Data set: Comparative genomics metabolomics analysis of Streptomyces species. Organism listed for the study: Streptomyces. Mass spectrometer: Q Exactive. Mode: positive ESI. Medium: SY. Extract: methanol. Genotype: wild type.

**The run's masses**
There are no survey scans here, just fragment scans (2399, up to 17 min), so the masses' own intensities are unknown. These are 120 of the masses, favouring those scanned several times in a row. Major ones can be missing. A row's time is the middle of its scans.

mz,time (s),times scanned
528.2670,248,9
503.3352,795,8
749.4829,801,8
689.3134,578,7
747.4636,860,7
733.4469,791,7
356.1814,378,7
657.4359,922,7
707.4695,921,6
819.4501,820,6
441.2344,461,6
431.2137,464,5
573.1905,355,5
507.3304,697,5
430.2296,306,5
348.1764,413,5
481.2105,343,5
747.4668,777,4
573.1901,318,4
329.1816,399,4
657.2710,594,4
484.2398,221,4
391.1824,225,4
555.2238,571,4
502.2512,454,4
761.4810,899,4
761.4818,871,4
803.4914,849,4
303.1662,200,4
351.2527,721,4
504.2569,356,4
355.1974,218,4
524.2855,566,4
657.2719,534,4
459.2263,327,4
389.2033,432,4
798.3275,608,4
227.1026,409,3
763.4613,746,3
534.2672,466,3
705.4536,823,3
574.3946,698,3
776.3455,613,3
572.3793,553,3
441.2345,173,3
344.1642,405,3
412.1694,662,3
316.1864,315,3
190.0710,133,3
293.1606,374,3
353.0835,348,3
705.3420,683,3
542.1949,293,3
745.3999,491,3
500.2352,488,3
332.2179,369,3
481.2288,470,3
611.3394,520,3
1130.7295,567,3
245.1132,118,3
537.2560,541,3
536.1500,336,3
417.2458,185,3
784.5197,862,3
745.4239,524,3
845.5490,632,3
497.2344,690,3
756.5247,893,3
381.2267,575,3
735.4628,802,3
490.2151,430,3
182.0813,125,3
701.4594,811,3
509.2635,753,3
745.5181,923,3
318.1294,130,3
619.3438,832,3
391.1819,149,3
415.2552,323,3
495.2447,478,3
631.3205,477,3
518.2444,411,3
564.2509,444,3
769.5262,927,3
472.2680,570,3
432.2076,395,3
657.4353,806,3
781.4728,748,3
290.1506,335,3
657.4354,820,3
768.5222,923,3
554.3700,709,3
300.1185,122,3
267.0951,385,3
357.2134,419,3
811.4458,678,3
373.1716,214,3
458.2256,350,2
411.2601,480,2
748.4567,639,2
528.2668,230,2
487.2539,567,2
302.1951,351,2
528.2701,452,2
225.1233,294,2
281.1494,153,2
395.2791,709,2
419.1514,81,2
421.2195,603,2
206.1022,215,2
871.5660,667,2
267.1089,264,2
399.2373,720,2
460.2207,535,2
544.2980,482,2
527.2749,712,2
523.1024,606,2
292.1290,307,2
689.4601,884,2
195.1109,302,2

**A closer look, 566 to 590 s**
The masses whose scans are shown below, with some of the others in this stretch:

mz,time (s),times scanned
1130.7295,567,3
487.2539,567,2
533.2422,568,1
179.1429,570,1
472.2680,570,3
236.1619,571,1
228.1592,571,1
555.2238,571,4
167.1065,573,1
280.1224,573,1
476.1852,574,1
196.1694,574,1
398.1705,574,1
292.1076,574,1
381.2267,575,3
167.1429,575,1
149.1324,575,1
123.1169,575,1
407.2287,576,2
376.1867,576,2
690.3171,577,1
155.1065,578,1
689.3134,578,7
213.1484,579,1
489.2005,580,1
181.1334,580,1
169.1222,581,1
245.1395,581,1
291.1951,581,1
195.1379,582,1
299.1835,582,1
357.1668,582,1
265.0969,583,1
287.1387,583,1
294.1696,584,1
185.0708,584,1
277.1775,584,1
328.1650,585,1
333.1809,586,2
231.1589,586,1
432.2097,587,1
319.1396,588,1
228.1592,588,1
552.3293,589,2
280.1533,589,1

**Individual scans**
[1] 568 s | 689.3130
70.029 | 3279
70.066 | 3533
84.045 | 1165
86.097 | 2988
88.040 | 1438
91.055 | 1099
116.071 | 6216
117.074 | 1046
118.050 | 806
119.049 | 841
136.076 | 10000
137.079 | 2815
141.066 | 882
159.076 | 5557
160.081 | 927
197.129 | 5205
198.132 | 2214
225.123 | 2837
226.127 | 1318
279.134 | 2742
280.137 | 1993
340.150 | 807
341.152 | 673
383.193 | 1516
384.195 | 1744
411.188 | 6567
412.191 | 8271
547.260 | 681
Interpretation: Likely formula C32H44N6O11 ([M+H]+, ion C32H45N6O11+).
Peak formulas, by exact mass:
- 70.029 C3H4NO+
- 70.066 C4H8N+
- 84.045 C4H6NO+
- 86.097 C5H12N+
- 88.040 C3H6NO2+
- 91.055 C7H7+
- 116.071 C5H10NO2+
- 118.050 C4H8NO3+
- 119.049 C8H7O+
- 136.076 C8H10NO+
- 141.066 C6H9N2O2+
- 159.076 C6H11N2O3+
- 197.129 C10H17N2O2+
- 225.123 C11H17N2O3+
- 279.134 C14H19N2O4+
- 340.150 C15H22N3O6+
- 341.152 C20H17N6+
- 547.260 C23H39N4O11+ loss of C9H6N2

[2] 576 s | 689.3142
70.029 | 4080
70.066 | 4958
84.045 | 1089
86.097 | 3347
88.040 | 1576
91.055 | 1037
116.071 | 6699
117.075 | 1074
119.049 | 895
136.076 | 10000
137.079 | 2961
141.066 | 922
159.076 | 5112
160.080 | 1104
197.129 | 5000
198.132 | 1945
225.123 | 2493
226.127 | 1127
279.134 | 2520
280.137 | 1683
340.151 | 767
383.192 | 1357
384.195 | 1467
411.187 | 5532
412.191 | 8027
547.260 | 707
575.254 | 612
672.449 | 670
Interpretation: Likely formula C32H44N6O11 ([M+H]+, ion C32H45N6O11+). Class: Polypeptides.
Peak formulas, by exact mass:
- 70.029 C3H4NO+
- 70.066 C4H8N+
- 84.045 C4H6NO+
- 86.097 C5H12N+
- 88.040 C3H6NO2+
- 91.055 C7H7+
- 116.071 C5H10NO2+
- 119.049 C8H7O+
- 136.076 C8H10NO+
- 141.066 C6H9N2O2+
- 159.076 C6H11N2O3+
- 197.129 C10H17N2O2+
- 225.123 C11H17N2O3+
- 279.134 C14H19N2O4+
- 340.151 C15H22N3O6+
- 384.195 C24H24N4O+•

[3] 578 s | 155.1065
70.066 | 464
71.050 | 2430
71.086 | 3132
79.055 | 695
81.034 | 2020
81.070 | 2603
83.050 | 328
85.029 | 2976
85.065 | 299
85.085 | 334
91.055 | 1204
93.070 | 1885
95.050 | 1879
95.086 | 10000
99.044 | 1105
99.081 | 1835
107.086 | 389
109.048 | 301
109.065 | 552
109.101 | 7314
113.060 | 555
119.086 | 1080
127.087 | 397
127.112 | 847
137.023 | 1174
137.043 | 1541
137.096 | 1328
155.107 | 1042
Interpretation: Likely formula C9H14O2 ([M+H]+, ion C9H15O2+).
Structure candidates for C9H14O2 [M+H]+, most likely first:
- 0.07 5-pent-1-enyloxolan-2-one, CCCC=CC1CCC(=O)O1
- 0.04 5-(3-methylbut-1-enyl)oxolan-2-one, CC(C)C=CC1CCC(=O)O1
- 0.89 not listed
Peak formulas, by exact mass:
- 71.050 C4H7O+ loss of C5H8O
- 71.086 C5H11+ loss of C4H4O2
- 79.055 C6H7+ loss of C3H8O2
- 81.034 C5H5O+ loss of C4H10O
- 81.070 C6H9+ loss of C3H6O2
- 85.029 C4H5O2+ loss of C5H10
- 91.055 C7H7+
- 93.070 C7H9+ loss of C2H6O2
- 95.050 C6H7O+ loss of C3H8O
- 95.086 C7H11+ loss of C2H4O2
- 99.044 C5H7O2+ loss of C4H8
- 99.081 C6H11O+ loss of C3H4O
- 109.065 C7H9O+ loss of C2H6O
- 109.101 C8H13+ loss of CH2O2
- 113.060 C6H9O2+ loss of C3H6
- 119.086 C9H11+ loss of 2 H2O
- 127.112 C8H15O+ loss of CO
- 137.096 C9H13O+ loss of H2O
- 155.107 C9H15O2+ (precursor)

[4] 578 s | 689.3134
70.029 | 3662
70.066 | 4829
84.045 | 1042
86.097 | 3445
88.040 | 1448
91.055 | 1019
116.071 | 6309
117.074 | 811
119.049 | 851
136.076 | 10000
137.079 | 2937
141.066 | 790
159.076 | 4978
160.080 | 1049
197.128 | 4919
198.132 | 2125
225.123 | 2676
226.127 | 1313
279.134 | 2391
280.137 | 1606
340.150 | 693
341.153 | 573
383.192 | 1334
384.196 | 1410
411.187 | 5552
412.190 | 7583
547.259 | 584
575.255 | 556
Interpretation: Likely formula C32H44N6O11 ([M+H]+, ion C32H45N6O11+). Class: Polypeptides.
Peak formulas, by exact mass:
- 70.029 C3H4NO+
- 70.066 C4H8N+
- 84.045 C4H6NO+
- 86.097 C5H12N+
- 88.040 C3H6NO2+
- 91.055 C7H7+
- 116.071 C5H10NO2+
- 119.049 C8H7O+
- 136.076 C8H10NO+
- 141.066 C6H9N2O2+
- 159.076 C6H11N2O3+
- 197.128 C10H17N2O2+
- 225.123 C11H17N2O3+
- 279.134 C14H19N2O4+
- 383.192 C16H31O10+
- 384.196 C26H26NO2+

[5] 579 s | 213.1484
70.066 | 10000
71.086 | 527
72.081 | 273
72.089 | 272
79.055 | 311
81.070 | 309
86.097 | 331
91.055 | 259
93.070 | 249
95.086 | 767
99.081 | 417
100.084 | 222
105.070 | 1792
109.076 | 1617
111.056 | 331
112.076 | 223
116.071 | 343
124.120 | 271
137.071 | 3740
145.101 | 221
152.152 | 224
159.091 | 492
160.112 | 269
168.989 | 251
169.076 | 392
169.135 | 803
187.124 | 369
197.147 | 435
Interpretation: By mass alone: 95.086 C7H11+.

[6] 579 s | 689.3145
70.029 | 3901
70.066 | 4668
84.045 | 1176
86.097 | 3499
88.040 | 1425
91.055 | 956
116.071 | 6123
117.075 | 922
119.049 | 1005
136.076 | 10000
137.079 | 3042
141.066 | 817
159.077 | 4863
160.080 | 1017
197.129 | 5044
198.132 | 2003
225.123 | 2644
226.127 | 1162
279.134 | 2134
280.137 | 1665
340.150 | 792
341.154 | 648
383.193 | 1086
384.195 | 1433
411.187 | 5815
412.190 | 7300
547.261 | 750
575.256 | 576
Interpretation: Likely formula C32H44N6O11 ([M+H]+, ion C32H45N6O11+).
Peak formulas, by exact mass:
- 70.029 C3H4NO+
- 70.066 C4H8N+
- 84.045 C4H6NO+
- 86.097 C5H12N+
- 88.040 C3H6NO2+
- 91.055 C7H7+
- 116.071 C5H10NO2+
- 119.049 C8H7O+
- 136.076 C8H10NO+
- 141.066 C6H9N2O2+
- 159.077 C6H11N2O3+
- 197.129 C10H17N2O2+
- 225.123 C11H17N2O3+
- 279.134 C14H19N2O4+
- 340.150 C15H22N3O6+
- 341.154 C24H21O2+
- 547.261 C23H39N4O11+ loss of C9H6N2

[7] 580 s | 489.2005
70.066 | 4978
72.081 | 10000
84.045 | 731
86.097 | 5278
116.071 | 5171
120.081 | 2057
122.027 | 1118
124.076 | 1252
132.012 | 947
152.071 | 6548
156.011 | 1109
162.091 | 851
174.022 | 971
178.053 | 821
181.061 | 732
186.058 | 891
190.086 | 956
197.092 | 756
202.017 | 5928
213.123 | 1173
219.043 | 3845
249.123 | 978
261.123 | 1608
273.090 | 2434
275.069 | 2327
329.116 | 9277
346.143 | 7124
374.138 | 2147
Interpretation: By mass alone: 162.091 C10H12NO+, 152.071 C8H10NO2+, 124.076 C7H10NO+, 120.081 C8H10N+, 116.071 C5H10NO2+, 86.097 C5H12N+, 84.045 C4H6NO+. Commonly read as 120.081 (phenylalanine immonium), 86.097 (leucine or isoleucine immonium), though other structures fit.

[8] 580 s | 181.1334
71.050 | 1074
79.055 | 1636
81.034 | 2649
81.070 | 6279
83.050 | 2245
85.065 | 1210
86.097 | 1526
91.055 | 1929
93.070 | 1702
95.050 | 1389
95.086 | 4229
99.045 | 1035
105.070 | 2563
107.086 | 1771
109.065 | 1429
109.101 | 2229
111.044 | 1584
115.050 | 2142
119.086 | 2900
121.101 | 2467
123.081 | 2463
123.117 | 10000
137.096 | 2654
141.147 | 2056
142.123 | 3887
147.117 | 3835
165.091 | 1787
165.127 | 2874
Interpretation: Likely formula C10H16N2O ([M+H]+, ion C10H17N2O+).
Structure candidates for C10H16N2O [M+H]+, most likely first:
- 0.13 Rilmenidine, C1COC(NC(C2CC2)C2CC2)=N1
- 0.87 not listed
Peak formulas, by exact mass:
- 71.050 C4H7O+ loss of C6H10N2
- 79.055 C6H7+ loss of C4H10N2O
- 81.034 C5H5O+ loss of C5H12N2
- 81.070 C6H9+ loss of C4H8N2O
- 83.050 C5H7O+ loss of C5H10N2
- 85.065 C5H9O+ loss of C5H8N2
- 86.097 C5H12N+ loss of C5H5NO
- 91.055 C7H7+ loss of C3H10N2O
- 93.070 C7H9+ loss of C3H8N2O
- 95.050 C6H7O+ loss of C4H10N2
- 95.086 C7H11+ loss of C3H6N2O
- 105.070 C8H9+ loss of C2H8N2O
- 107.086 C8H11+ loss of C2H6N2O
- 109.065 C7H9O+ loss of C3H8N2
- 109.101 C8H13+ loss of C2H4N2O
- 119.086 C9H11+ loss of CH6N2O
- 121.101 C9H13+ loss of CH4N2O
- 123.081 C8H11O+ loss of C2H6N2
- 123.117 C9H15+ loss of CH2N2O
- 137.096 C9H13O+ loss of CH4N2
- 142.123 C8H16NO+ loss of C2HN

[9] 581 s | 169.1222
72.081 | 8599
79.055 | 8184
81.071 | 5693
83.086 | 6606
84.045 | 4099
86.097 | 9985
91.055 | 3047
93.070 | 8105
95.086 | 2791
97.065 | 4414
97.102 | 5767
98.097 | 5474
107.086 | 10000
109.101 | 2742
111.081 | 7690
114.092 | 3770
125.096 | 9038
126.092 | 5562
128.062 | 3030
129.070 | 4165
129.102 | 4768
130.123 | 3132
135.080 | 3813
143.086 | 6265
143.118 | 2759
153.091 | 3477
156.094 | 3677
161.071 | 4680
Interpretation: Losses from the precursor: C2H4O2 to 109.101. By mass alone: 129.102 C6H13N2O+, 126.092 C7H12NO+, 125.096 C8H13O+, 114.092 C6H12NO+, 111.081 C7H11O+, 109.101 C8H13+, 107.086 C8H11+, 98.097 C6H12N+, 97.102 C7H13+, 97.065 C6H9O+, 95.086 C7H11+, 93.070 C7H9+, 83.086 C6H11+, 81.071 C6H9+.

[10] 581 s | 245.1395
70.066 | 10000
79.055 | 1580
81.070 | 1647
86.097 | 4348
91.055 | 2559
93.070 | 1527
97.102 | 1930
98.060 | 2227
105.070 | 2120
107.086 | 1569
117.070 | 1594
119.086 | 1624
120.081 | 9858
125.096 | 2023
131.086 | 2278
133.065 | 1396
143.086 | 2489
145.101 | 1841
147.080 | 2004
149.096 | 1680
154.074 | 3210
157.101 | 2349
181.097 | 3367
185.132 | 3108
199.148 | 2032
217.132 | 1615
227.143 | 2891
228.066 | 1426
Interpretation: By mass alone: 125.096 C8H13O+, 120.081 C8H10N+, 107.086 C8H11+, 98.060 C5H8NO+, 97.102 C7H13+, 93.070 C7H9+, 86.097 C5H12N+, 81.070 C6H9+, 79.055 C6H7+. Commonly read as 120.081 (phenylalanine immonium), 86.097 (leucine or isoleucine immonium), though other structures fit.

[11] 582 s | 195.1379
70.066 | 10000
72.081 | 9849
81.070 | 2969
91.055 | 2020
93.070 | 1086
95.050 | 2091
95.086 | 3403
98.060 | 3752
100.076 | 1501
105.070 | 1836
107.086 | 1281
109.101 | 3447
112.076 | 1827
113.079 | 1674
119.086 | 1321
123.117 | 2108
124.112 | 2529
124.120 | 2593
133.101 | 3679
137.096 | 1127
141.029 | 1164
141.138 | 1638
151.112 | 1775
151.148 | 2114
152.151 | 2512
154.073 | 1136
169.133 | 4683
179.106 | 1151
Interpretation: Losses from the precursor: CO2 to 151.148. By mass alone: 151.148 C11H19+, 151.112 C10H15O+, 141.138 C8H17N2+, 137.096 C9H13O+, 133.101 C10H13+, 124.112 C8H14N+, 123.117 C9H15+, 119.086 C9H11+, 109.101 C8H13+, 107.086 C8H11+, 105.070 C8H9+, 95.086 C7H11+, 95.050 C6H7O+, 93.070 C7H9+, 91.055 C7H7+, 81.070 C6H9+. Commonly read as 91.055 (benzyl or tropylium), though other structures fit.

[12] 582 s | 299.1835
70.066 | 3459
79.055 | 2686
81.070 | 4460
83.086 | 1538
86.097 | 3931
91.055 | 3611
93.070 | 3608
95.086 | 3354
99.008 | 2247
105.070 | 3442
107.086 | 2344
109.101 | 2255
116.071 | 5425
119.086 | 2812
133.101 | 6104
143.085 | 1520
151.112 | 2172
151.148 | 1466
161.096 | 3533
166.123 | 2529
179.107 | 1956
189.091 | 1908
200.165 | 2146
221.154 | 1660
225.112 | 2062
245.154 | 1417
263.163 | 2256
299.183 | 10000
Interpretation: Losses from the precursor: 2 H2O to 263.163, 3 H2O to 245.154. By mass alone: 166.123 C10H16NO+, 151.148 C11H19+, 151.112 C10H15O+, 143.085 C11H11+, 133.101 C10H13+, 119.086 C9H11+, 109.101 C8H13+, 107.086 C8H11+, 105.070 C8H9+, 99.008 C4H3O3+, 95.086 C7H11+, 93.070 C7H9+, 91.055 C7H7+, 86.097 C5H12N+, 83.086 C6H11+, 81.070 C6H9+, 79.055 C6H7+. Commonly read as 91.055 (benzyl or tropylium), 86.097 (leucine or isoleucine immonium), though other structures fit.

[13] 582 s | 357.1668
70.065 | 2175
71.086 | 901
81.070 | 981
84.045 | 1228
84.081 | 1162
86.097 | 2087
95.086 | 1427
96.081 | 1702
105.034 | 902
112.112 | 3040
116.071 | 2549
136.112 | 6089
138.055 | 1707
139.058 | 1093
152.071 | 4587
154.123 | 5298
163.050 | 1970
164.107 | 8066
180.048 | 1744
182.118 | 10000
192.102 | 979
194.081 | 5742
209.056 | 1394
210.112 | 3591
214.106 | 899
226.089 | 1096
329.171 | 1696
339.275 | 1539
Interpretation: By mass alone: 164.107 C10H14NO+, 163.050 C8H7N2O2+, 154.123 C9H16NO+, 152.071 C8H10NO2+, 138.055 C7H8NO2+, 136.112 C9H14N+, 116.071 C5H10NO2+, 112.112 C7H14N+, 96.081 C6H10N+, 95.086 C7H11+, 86.097 C5H12N+, 84.081 C5H10N+, 84.045 C4H6NO+, 81.070 C6H9+, 70.065 C4H8N+. Commonly read as 86.097 (leucine or isoleucine immonium), 70.065 (proline immonium), though other structures fit. Candidate ion formulas, none certain: C17H21N6O3+ 0.29.

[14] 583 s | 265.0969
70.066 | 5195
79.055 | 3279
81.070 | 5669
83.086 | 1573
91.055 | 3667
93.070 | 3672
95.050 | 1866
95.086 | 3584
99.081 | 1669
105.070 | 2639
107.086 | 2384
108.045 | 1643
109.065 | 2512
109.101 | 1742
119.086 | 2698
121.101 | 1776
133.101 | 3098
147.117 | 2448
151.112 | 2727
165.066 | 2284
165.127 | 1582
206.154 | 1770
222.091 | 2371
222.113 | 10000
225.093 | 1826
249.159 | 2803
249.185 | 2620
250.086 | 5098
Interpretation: Ion formula C16H13N2O2+; adduct and structure open. Another ion of the same compound would help confirm this.

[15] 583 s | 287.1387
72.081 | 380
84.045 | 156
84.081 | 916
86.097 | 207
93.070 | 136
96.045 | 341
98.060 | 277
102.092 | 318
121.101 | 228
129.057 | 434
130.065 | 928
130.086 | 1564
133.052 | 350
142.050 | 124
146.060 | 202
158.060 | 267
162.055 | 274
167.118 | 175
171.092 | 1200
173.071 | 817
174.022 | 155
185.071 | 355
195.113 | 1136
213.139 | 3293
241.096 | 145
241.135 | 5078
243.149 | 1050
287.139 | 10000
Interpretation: Likely formula C16H18N2O3 ([M+H]+, ion C16H19N2O3+).
Structure candidates for C16H18N2O3 [M+H]+, most likely first:
- 0.07 4-methyl-2-(quinoline-4-carbonylamino)pentanoic acid, CC(C)CC(NC(=O)c1ccnc2ccccc12)C(=O)O
- 0.03 3-methyl-2-(quinoline-4-carbonylamino)pentanoic acid, CCC(C)C(NC(=O)c1ccnc2ccccc12)C(=O)O
- 0.90 not listed
Peak formulas, by exact mass:
- 72.081 C4H10N+
- 84.081 C5H10N+
- 86.097 C5H12N+
- 96.045 C5H6NO+ loss of C11H13NO2
- 98.060 C5H8NO+ loss of C11H11NO2
- 102.092 C5H12NO+ loss of C11H7NO2
- 121.101 C9H13+ loss of C7H6N2O3
- 130.065 C9H8N+ loss of C7H11NO3
- 130.086 C6H12NO2+ loss of C10H7NO
- 158.060 C10H8NO+ loss of C6H11NO2
- 162.055 C9H8NO2+ loss of C7H11NO
- 171.092 C11H11N2+ loss of C5H8O3
- 173.071 C10H9N2O+ loss of C6H10O2
- 185.071 C11H9N2O+ loss of C5H10O2
- 195.113 C10H15N2O2+ loss of C6H4O
- 213.139 C14H17N2+ loss of C2H2O3
- 241.135 C15H17N2O+ loss of CH2O2
- 243.149 C15H19N2O+ loss of CO2
- 287.139 C16H19N2O3+ (precursor)

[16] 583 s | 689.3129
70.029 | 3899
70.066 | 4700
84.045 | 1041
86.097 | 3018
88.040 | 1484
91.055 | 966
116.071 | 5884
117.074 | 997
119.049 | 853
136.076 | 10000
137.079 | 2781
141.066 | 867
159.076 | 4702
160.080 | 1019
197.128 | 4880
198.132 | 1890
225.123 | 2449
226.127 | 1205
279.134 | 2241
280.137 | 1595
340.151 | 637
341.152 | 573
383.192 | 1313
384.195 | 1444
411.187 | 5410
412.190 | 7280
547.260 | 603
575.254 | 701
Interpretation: Likely formula C32H44N6O11 ([M+H]+, ion C32H45N6O11+).
Peak formulas, by exact mass:
- 70.029 C3H4NO+
- 70.066 C4H8N+
- 84.045 C4H6NO+
- 86.097 C5H12N+
- 88.040 C3H6NO2+
- 91.055 C7H7+
- 116.071 C5H10NO2+
- 119.049 C8H7O+
- 136.076 C8H10NO+
- 141.066 C6H9N2O2+
- 159.076 C6H11N2O3+
- 197.128 C10H17N2O2+
- 225.123 C11H17N2O3+
- 279.134 C14H19N2O4+
- 340.151 C15H22N3O6+
- 341.152 C20H17N6+
- 383.192 C16H31O10+
- 547.260 C23H39N4O11+ loss of C9H6N2

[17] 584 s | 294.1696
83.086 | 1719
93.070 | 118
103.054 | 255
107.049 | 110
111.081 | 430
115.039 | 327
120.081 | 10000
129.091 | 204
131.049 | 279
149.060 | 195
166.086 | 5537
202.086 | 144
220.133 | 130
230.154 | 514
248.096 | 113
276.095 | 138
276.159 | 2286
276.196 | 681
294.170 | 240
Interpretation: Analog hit: 3-hydroxyundecanoyl phenylalanine | CCCCCCCCC(O)CC(=O)NC(Cc1ccccc1)C(=O)O | [M+H]+ | delta -56.0626 | -C4H8. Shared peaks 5, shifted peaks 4. Ion C16H24NO4+, neutral C16H23NO4. Reads as C4H8 fewer (shorter chain). Treat the relationship as a lead only.
Peak formulas, by exact mass:
- 83.086 C6H11+
- 93.070 C7H9+
- 107.049 C7H7O+ loss of C9H17NO3
- 111.081 C7H11O+ loss of C9H13NO3
- 120.081 C8H10N+ loss of C8H14O4
- 131.049 C9H7O+ loss of C7H17NO3
- 149.060 C9H9O2+ loss of C7H15NO2
- 166.086 C9H12NO2+ loss of C7H12O2
- 230.154 C15H20NO+ loss of CH2O2 + H2O
- 294.170 C16H24NO4+ (precursor)

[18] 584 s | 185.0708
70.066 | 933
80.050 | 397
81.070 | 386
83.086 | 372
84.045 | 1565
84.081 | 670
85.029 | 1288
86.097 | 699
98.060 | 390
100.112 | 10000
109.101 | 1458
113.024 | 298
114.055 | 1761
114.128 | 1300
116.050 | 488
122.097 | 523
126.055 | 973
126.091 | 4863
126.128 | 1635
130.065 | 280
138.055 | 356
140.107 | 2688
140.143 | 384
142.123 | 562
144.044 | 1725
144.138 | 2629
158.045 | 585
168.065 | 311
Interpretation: Tentative composition C11H9N2O+. Some main peaks are unassigned, so the spectrum may be mixed.

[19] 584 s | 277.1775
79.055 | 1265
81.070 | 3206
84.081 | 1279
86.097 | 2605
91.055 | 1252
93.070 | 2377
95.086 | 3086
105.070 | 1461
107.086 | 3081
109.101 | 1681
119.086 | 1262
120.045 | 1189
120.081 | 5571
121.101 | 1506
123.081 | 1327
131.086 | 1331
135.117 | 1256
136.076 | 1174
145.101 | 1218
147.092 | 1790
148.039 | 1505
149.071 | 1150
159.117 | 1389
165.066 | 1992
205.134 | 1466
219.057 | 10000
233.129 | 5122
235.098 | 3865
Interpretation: By mass alone: 135.117 C10H15+, 123.081 C8H11O+, 121.101 C9H13+, 109.101 C8H13+, 107.086 C8H11+, 95.086 C7H11+, 93.070 C7H9+, 86.097 C5H12N+, 84.081 C5H10N+, 81.070 C6H9+, 79.055 C6H7+. Commonly read as 86.097 (leucine or isoleucine immonium), though other structures fit.

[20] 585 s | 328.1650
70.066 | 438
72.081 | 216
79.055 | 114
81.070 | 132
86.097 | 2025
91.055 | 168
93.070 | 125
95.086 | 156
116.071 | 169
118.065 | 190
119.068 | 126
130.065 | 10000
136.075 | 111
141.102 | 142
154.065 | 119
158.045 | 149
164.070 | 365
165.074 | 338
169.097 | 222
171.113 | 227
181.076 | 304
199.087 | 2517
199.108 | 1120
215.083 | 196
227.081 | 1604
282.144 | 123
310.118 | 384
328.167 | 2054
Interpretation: Tentative composition C18H22N3O3+. Another ion of the same compound would help confirm this.
Peak formulas, by exact mass:
- 70.066 C4H8N+
- 86.097 C5H12N+
- 130.065 C9H8N+ loss of C9H14N2O3
- 199.087 C12H11N2O+ loss of C6H11NO2
- 199.108 C9H15N2O3+ loss of C9H7N
- 227.081 C13H11N2O2+ loss of C5H11NO
- 328.167 C18H22N3O3+ (precursor)

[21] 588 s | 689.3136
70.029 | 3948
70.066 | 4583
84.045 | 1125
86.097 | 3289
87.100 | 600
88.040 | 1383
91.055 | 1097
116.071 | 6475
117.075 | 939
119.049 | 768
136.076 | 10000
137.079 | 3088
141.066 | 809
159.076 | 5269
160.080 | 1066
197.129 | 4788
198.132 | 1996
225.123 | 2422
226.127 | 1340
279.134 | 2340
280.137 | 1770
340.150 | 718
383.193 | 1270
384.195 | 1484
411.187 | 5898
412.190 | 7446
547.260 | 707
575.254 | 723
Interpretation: Likely formula C32H44N6O11 ([M+H]+, ion C32H45N6O11+). Class: Polypeptides.
Peak formulas, by exact mass:
- 70.029 C3H4NO+
- 70.066 C4H8N+
- 84.045 C4H6NO+
- 86.097 C5H12N+
- 88.040 C3H6NO2+
- 91.055 C7H7+
- 116.071 C5H10NO2+
- 119.049 C8H7O+
- 136.076 C8H10NO+
- 141.066 C6H9N2O2+
- 159.076 C6H11N2O3+
- 197.129 C10H17N2O2+
- 225.123 C11H17N2O3+
- 279.134 C14H19N2O4+
- 340.150 C15H22N3O6+

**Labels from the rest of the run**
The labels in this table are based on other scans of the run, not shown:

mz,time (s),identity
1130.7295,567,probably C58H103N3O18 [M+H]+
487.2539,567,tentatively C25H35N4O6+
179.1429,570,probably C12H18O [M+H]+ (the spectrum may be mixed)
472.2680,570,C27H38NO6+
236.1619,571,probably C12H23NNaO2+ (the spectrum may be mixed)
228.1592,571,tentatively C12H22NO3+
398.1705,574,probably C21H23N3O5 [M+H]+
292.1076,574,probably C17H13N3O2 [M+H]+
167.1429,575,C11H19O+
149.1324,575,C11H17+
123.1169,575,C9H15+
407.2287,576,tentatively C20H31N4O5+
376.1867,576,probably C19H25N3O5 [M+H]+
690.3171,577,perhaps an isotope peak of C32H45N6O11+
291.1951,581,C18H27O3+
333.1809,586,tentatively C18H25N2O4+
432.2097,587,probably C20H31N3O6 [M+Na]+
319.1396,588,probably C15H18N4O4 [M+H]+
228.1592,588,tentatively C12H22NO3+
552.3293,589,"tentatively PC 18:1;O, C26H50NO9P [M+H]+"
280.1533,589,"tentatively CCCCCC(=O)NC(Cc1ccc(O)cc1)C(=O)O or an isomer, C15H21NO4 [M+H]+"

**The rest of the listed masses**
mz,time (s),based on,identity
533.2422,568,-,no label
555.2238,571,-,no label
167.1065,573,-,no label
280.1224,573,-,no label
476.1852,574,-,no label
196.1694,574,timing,probably [M+NH4]+ of the molecule that gives 179.1429 (C12H18O)
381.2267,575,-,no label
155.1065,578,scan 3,probably C9H14O2 [M+H]+
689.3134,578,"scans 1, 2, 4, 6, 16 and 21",probably C32H44N6O11 [M+H]+
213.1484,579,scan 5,no label
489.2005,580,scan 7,no label
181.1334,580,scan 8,probably C10H16N2O [M+H]+
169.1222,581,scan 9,no label
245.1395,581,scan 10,no label
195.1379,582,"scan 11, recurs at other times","no label (perhaps background, or a peak's tail)"
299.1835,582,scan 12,no label
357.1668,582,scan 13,no label
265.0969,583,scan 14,probably C16H13N2O2+
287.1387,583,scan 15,probably C16H18N2O3 [M+H]+
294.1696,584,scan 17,probably C16H23NO4 [M+H]+
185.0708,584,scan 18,tentatively C11H9N2O+ (the spectrum may be mixed)
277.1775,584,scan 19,no label
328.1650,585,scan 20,tentatively C18H22N3O3+
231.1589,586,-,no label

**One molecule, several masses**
- At 570 s, 2 masses probably come from one molecule, C12H18O: 179.1429 [M+H]+ and 196.1694 [M+NH4]+.